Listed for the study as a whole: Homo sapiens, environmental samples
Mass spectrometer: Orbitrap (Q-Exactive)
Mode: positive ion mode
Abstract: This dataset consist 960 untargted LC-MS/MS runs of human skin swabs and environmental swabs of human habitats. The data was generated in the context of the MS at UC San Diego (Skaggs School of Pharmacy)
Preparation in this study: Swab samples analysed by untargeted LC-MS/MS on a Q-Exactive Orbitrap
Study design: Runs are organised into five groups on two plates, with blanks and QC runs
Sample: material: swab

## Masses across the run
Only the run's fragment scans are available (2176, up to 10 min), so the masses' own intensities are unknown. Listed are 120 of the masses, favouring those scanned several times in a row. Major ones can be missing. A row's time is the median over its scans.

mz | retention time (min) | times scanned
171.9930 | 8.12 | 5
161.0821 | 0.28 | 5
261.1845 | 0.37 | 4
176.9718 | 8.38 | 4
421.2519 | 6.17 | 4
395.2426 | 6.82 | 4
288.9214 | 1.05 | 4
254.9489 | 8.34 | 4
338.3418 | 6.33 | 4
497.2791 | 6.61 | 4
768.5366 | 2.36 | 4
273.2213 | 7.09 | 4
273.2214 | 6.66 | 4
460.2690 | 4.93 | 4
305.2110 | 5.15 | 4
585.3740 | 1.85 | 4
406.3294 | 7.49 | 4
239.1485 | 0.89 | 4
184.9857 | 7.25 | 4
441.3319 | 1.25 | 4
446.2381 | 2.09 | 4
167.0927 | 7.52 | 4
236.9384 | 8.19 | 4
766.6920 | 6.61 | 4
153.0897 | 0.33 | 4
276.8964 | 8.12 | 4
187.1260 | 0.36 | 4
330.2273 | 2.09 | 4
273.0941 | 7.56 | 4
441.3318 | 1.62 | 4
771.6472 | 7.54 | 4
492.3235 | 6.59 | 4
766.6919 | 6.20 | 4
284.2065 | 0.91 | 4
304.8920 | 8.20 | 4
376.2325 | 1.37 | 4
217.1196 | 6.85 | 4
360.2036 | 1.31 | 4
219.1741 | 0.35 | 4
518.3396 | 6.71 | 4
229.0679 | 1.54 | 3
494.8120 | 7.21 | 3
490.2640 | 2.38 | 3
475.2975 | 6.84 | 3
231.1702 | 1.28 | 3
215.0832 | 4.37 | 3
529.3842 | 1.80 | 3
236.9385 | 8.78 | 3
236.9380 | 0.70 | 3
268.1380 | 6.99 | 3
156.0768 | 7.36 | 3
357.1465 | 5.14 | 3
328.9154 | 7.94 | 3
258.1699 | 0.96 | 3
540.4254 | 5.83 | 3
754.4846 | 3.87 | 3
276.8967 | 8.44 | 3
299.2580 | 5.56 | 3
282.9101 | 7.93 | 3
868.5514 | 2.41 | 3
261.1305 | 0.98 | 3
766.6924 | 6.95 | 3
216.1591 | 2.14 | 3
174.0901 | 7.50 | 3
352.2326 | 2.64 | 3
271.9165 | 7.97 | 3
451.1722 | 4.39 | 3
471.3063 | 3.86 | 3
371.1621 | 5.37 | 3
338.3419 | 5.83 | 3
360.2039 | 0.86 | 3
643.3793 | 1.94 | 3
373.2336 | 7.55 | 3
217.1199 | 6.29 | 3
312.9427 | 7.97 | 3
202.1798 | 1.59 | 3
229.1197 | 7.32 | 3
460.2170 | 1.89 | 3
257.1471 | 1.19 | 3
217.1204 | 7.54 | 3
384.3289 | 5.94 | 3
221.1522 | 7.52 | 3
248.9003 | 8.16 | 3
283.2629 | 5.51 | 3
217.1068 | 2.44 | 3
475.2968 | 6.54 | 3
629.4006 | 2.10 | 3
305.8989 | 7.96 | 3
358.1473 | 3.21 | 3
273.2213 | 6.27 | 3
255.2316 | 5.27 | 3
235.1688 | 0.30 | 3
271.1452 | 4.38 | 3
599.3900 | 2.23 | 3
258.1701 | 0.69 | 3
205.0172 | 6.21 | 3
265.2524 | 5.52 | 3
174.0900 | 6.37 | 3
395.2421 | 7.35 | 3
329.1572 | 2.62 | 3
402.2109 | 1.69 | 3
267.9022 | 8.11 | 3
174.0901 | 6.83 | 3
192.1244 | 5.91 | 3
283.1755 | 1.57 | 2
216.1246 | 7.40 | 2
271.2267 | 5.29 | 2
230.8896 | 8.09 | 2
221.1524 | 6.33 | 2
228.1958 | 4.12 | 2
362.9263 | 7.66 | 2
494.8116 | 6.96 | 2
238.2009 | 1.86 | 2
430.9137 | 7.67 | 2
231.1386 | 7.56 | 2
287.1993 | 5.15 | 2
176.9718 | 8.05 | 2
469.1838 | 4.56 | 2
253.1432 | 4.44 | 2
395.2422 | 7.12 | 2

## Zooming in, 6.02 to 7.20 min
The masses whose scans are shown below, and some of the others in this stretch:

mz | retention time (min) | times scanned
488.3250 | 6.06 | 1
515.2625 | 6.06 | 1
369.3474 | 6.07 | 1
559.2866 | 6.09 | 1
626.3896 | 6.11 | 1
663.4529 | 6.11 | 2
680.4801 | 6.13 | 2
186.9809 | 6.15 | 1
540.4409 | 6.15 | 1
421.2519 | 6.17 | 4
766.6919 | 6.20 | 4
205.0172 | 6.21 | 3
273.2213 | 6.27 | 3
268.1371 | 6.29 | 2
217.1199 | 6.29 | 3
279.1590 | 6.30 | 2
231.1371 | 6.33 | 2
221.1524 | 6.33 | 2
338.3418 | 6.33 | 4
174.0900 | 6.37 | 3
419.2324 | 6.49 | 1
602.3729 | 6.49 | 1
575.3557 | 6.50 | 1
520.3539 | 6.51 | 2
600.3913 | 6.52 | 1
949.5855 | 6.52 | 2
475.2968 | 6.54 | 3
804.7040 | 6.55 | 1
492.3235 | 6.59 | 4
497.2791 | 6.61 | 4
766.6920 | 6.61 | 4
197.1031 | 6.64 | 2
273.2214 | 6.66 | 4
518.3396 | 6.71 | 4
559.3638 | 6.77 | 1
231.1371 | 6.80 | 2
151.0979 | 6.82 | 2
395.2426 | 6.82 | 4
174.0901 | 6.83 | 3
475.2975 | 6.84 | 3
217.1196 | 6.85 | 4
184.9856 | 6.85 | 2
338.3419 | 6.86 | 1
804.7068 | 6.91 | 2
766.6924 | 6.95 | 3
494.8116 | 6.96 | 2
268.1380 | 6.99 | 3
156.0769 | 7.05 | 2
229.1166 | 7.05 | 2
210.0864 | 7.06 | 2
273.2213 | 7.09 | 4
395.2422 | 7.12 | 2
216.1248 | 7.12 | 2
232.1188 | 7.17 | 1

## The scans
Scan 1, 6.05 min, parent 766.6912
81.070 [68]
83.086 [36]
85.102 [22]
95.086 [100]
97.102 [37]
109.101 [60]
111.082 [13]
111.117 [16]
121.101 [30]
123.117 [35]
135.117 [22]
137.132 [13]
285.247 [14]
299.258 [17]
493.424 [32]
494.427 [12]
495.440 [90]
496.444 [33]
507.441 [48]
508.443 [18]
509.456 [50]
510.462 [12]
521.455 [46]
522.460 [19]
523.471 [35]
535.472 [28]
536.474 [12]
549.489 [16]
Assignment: Lipid: TG 44:1 (C47H88O6, [M+NH4]+).
Peak formulas, by exact mass:
- 81.070: C6H9+
- 83.086: C6H11+
- 85.102: C6H13+
- 95.086: C7H11+
- 97.102: C7H13+
- 109.101: C8H13+
- 111.117: C8H15+
- 121.101: C9H13+
- 123.117: C9H15+
- 135.117: C10H15+
- 137.132: C10H17+
- 299.258: C18H35O3+
- 507.441: C32H59O4+
- 509.456: C32H61O4+
- 535.472: C34H63O4+
- 549.489: C35H65O4+

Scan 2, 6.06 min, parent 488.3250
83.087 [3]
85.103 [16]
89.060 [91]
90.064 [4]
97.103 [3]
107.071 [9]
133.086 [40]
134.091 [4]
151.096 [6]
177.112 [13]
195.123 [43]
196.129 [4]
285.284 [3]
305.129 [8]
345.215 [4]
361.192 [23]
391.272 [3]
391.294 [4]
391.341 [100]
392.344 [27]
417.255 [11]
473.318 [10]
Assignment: [M+NH4]+ of C22H46O8S; probably CCCCCCCCCCCCCCOCCOCCOCCOCCOS(=O)(=O)O or a near isomer. Class: Organic sulfuric acids and derivatives.
Peak formulas, by exact mass:
- 89.060: C4H9O2+
- 107.071: C4H11O3+
- 133.086: C6H13O3+
- 151.096: C6H15O4+
- 177.112: C8H17O4+
- 195.123: C8H19O5+
- 391.341: C22H47O5+

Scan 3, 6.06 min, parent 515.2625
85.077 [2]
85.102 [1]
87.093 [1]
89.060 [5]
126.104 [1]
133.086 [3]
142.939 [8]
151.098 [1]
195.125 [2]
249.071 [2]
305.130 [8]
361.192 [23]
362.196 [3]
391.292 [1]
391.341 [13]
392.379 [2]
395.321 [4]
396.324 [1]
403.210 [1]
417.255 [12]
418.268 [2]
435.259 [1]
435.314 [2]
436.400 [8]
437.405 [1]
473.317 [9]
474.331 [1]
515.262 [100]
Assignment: Appears at about the same time as scan 2, and together they fit one molecule, C22H46O8S, as [M+NH4]+ there and [M+2Na-H]+ here. From this scan alone: Small ions: 133.086 C6H13O3+, 89.060 C4H9O2+. Commonly read as 89.060 (polyethylene glycol unit), though other structures fit.

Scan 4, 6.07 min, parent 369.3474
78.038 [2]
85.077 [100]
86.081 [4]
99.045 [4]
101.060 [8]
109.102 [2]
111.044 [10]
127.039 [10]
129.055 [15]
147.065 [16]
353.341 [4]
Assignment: Ion formula probably C22H45N2O2+.
Peak formulas, by exact mass:
- 85.077: C4H9N2+
- 101.060: C5H9O2+
- 111.044: C6H7O2+
Possible structures for C22H44N2O2 [M+H]+ (probability):
- CCCCCCCCCCCCCCCCCC(=O)NCCCC(N)=O (in silico) 0.17
- none of these 0.83

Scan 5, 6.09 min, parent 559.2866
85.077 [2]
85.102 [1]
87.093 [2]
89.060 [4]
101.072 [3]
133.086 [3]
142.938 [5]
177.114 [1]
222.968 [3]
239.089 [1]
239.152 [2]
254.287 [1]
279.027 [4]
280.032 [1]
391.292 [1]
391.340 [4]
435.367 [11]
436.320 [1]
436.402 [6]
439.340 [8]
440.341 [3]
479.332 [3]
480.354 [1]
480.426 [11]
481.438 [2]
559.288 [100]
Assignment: Losses from the precursor: SO3 to 479.332. Small ions: 133.086 C6H13O3+, 89.060 C4H9O2+. Commonly read as 133.086 (polyethylene glycol unit), 89.060 (polyethylene glycol unit), though other structures fit.

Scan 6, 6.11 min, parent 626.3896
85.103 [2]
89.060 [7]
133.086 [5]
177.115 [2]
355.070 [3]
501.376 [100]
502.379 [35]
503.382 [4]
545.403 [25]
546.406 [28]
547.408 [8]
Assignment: Small ions: 133.086 C6H13O3+, 89.060 C4H9O2+.

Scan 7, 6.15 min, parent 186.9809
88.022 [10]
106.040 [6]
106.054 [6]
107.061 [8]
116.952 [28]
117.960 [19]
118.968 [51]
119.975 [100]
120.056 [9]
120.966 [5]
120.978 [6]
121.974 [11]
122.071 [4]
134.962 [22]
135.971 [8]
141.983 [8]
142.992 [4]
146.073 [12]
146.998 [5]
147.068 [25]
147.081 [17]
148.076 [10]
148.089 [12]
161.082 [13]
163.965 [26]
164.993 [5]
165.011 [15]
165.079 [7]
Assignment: Reads as inorganic or metal-containing ion.

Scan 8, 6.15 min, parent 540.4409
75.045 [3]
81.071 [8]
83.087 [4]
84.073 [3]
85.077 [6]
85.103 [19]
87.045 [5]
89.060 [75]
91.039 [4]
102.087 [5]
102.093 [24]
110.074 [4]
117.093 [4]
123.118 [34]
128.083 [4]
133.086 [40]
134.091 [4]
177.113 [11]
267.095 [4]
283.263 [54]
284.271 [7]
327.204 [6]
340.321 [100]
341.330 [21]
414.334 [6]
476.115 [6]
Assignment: Small ions: 133.086 C6H13O3+, 89.060 C4H9O2+. Commonly read as 133.086 (polyethylene glycol unit), 89.060 (polyethylene glycol unit), though other structures fit.

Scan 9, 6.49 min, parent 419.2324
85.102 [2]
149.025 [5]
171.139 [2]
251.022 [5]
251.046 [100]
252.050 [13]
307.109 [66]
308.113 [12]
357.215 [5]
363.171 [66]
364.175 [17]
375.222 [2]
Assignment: Tentative formulas, best first: C26H31N2O3+ 0.69. If right, neutral C26H30N2O3, [M+H]+. If C26H31N2O3+: assigned product ions: 363.171 C22H23N2O3+, 307.109 C18H15N2O3+. Losses from the precursor: C4H8 to 363.171.

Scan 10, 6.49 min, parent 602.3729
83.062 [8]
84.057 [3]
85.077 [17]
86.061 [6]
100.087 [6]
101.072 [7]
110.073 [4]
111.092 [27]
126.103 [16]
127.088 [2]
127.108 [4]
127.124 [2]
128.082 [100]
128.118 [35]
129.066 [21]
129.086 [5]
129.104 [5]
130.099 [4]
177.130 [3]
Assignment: Tentative formulas, best first: C40H48N3O2+ 0.17. Small ions: 129.066 C5H9N2O2+, 128.118 C6H14N3+, 128.082 C5H10N3O+, 126.103 C6H12N3+, 111.092 C6H11N2+, 100.087 C4H10N3+, 86.061 C4H8NO+, 85.077 C4H9N2+.

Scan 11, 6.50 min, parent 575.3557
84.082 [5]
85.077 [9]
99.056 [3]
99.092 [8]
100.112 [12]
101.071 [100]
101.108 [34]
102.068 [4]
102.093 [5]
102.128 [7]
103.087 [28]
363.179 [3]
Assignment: Small ions: 103.087 C4H11N2O+, 102.128 C6H16N+, 101.108 C5H13N2+, 101.071 C4H9N2O+, 100.112 C6H14N+, 99.092 C5H11N2+.

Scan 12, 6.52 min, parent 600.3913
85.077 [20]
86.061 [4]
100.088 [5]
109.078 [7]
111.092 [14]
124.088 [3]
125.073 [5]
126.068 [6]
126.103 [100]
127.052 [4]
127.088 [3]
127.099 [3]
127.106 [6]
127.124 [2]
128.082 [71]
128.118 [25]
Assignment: Small ions: 128.118 C6H14N3+, 128.082 C5H10N3O+, 126.103 C6H12N3+, 111.092 C6H11N2+, 85.077 C4H9N2+.

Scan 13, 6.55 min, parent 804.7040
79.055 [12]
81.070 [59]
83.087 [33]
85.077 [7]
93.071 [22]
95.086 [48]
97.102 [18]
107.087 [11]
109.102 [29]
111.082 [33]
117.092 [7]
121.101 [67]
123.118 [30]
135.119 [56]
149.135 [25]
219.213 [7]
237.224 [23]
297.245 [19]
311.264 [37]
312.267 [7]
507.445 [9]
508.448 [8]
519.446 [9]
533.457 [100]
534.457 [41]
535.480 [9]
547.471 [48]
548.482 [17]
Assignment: The ion is C48H95NNaO6+. This ion alone may not settle the call.
Peak formulas, by exact mass:
- 79.055: C6H7+
- 81.070: C6H9+
- 95.086: C7H11+
- 97.102: C7H13+
- 107.087: C8H11+
- 117.092: C6H13O2+
- 121.101: C9H13+
- 297.245: C21H31N+•
- 533.457: C32H62NaO4+
- 547.471: C33H64NaO4+

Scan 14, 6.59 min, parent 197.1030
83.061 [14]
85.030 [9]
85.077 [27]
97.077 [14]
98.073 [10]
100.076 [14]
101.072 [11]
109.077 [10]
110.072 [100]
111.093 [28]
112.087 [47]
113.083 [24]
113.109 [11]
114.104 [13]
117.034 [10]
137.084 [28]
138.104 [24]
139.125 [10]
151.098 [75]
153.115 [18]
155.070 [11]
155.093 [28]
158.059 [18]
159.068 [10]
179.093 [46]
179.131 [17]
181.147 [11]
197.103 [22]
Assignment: Likely formula C8H12N4O2 ([M+H]+, ion C8H13N4O2+).
Peak formulas, by exact mass:
- 83.061: C4H7N2+
- 97.077: C5H9N2+
- 100.076: C5H10NO+
- 110.072: C5H8N3+
- 112.087: C5H10N3+
- 113.083: C4H9N4+
- 151.098: C7H11N4+
- 155.070: C6H9N3O2+•
- 155.093: C6H11N4O+
- 179.093: C8H11N4O+
- 197.103: precursor
Possible structures for C8H12N4O2 [M+H]+ (probability):
- 2-acetamido-3-(1H-imidazol-5-yl)propanamide, CC(=O)NC(Cc1cnc[nH]1)C(N)=O 0.09
- N-acetyl-2-amino-3-(1H-imidazol-5-yl)propanamide, CC(=O)NC(=O)C(N)Cc1cnc[nH]1 0.06
- CC(=N)NC(Cc1cnc[nH]1)C(=O)O (in silico) 0.03
- none of these 0.82

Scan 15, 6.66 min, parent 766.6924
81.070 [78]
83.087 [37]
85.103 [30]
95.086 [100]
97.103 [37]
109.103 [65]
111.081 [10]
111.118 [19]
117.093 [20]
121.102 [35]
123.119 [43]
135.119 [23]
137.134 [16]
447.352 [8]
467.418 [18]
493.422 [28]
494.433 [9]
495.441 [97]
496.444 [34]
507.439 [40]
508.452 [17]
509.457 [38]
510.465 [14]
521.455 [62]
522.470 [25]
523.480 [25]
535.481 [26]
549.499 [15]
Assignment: Level 3: TG 44:1 | C47H88O6 | [M+NH4]+.
Peak formulas, by exact mass:
- 81.070: C6H9+
- 95.086: C7H11+
- 111.081: C7H11O+
- 111.118: C8H15+
- 121.102: C9H13+
- 495.441: C31H59O4+
- 509.457: C32H61O4+

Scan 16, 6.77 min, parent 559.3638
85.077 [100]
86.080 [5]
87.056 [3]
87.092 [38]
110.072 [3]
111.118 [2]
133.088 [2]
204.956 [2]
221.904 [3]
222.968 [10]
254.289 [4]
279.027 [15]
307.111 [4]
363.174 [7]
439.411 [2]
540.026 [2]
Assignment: Ion formula probably C32H52N2O4P+. This ion alone may not settle the call.
Peak formulas, by exact mass:
- 85.077: C4H9N2+
- 87.092: C4H11N2+
- 363.174: C20H28O4P+

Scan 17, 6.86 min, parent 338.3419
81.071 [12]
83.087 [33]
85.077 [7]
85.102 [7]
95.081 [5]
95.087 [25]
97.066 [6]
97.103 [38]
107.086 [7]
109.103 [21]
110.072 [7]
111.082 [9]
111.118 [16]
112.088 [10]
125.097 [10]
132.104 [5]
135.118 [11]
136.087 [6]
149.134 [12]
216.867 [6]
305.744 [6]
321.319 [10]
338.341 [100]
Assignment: The ion is C22H44NO+.

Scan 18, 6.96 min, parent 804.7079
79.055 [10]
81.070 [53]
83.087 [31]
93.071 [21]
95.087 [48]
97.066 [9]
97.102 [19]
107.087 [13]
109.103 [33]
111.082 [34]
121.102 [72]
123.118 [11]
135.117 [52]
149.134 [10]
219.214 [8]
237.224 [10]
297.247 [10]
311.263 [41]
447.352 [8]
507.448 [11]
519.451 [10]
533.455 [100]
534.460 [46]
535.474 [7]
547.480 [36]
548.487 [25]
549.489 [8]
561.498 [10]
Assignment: The ion is C50H94NO6+.

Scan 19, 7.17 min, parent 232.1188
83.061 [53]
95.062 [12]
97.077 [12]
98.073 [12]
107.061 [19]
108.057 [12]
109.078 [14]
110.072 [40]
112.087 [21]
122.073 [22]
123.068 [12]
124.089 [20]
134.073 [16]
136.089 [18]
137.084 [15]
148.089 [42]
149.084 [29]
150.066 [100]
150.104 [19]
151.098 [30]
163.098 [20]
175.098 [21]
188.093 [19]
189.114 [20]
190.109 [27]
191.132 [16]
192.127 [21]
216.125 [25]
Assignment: The ion is C11H14N5O+. This ion alone may not settle the call.
Peak formulas, by exact mass:
- 83.061: C4H7N2+
- 97.077: C5H9N2+
- 107.061: C6H7N2+
- 108.057: C7H8O+•
- 110.072: C5H8N3+
- 112.087: C5H10N3+
- 122.073: C8H10O+•
- 123.068: C7H9NO+•
- 137.084: C8H11NO+•
- 149.084: C9H11NO+•
- 150.066: C7H8N3O+
- 151.098: C7H11N4+
- 163.098: C8H11N4+
- 175.098: C9H11N4+
- 188.093: C9H10N5+
- 189.114: C10H13N4+
- 190.109: C9H12N5+

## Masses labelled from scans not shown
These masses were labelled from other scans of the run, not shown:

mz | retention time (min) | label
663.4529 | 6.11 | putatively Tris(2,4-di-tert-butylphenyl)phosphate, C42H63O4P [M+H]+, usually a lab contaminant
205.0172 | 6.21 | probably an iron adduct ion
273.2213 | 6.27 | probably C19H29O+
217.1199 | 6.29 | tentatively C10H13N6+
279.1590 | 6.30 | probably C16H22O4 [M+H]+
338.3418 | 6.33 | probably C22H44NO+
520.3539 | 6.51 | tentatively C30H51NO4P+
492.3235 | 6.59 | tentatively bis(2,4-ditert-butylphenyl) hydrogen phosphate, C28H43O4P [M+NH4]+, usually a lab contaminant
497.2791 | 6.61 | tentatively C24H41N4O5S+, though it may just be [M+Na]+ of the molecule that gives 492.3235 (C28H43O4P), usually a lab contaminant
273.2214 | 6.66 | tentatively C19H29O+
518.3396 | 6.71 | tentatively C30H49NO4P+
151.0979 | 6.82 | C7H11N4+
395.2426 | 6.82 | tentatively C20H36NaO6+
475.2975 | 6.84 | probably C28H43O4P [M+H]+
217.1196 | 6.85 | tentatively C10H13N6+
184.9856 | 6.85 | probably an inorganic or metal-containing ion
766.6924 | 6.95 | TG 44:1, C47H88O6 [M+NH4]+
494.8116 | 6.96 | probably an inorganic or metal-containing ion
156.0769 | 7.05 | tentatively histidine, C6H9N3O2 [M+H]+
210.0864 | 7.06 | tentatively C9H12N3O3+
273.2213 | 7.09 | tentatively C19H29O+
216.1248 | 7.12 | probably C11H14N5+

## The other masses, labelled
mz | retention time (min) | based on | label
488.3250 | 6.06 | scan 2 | likely CCCCCCCCCCCCCCOCCOCCOCCOCCOS(=O)(=O)O or an isomer, C22H46O8S [M+NH4]+, usually a lab contaminant
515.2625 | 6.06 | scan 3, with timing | probably [M+2Na-H]+ of the molecule that gives 488.3250 (likely CCCCCCCCCCCCCCOCCOCCOCCOCCOS(=O)(=O)O or an isomer), usually a lab contaminant
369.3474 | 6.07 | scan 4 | tentatively C22H45N2O2+
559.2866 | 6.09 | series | probably an ethoxylated polymer, in a series 44.026 Da apart in neutral mass
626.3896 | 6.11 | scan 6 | unknown
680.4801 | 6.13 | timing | probably [M+NH4]+ of the molecule that gives 663.4529 (putatively Tris(2,4-di-tert-butylphenyl)phosphate), usually a lab contaminant
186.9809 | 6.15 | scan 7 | probably an inorganic or metal-containing ion
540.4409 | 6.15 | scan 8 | unknown
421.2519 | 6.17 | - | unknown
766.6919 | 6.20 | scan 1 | TG 44:1, C47H88O6 [M+NH4]+
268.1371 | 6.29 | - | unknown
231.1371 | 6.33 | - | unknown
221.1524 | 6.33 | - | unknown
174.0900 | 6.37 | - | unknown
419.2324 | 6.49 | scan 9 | unknown
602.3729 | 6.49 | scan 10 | unknown
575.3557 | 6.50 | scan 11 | unknown
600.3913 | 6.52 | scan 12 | unknown
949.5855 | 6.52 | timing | probably [2M+H]+ of the molecule that gives 492.3235 (C28H43O4P), usually a lab contaminant
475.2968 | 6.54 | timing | probably [M+H]+ of the molecule that gives 492.3235 (C28H43O4P), usually a lab contaminant
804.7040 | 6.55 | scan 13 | probably C48H95NNaO6+
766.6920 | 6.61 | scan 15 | TG 44:1, C47H88O6 [M+NH4]+
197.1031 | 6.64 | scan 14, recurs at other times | probably C8H12N4O2 [M+H]+ (perhaps background, or a peak's tail)
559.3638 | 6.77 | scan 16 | tentatively C32H52N2O4P+
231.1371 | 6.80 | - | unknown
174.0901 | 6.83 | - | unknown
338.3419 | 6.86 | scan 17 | probably C22H44NO+
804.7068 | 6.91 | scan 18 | probably C50H94NO6+
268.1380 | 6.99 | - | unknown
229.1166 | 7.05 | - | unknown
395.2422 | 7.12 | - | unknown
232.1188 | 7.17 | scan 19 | probably C11H14N5O+

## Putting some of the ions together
- At 6.06 min, 2 masses probably come from one molecule, likely CCCCCCCCCCCCCCOCCOCCOCCOCCOS(=O)(=O)O or an isomer (C22H46O8S), usually a lab contaminant: 488.3250 [M+NH4]+ and 515.2625 [M+2Na-H]+.
- At 6.11 min, 2 masses probably come from one molecule, putatively Tris(2,4-di-tert-butylphenyl)phosphate (C42H63O4P), usually a lab contaminant: 663.4529 [M+H]+ and 680.4801 [M+NH4]+.
- At 6.59 min, 3 masses probably come from one molecule, tentatively bis(2,4-ditert-butylphenyl) hydrogen phosphate (C28H43O4P), usually a lab contaminant: 492.3235 [M+NH4]+, 475.2968 [M+H]+ and 949.5855 [2M+H]+.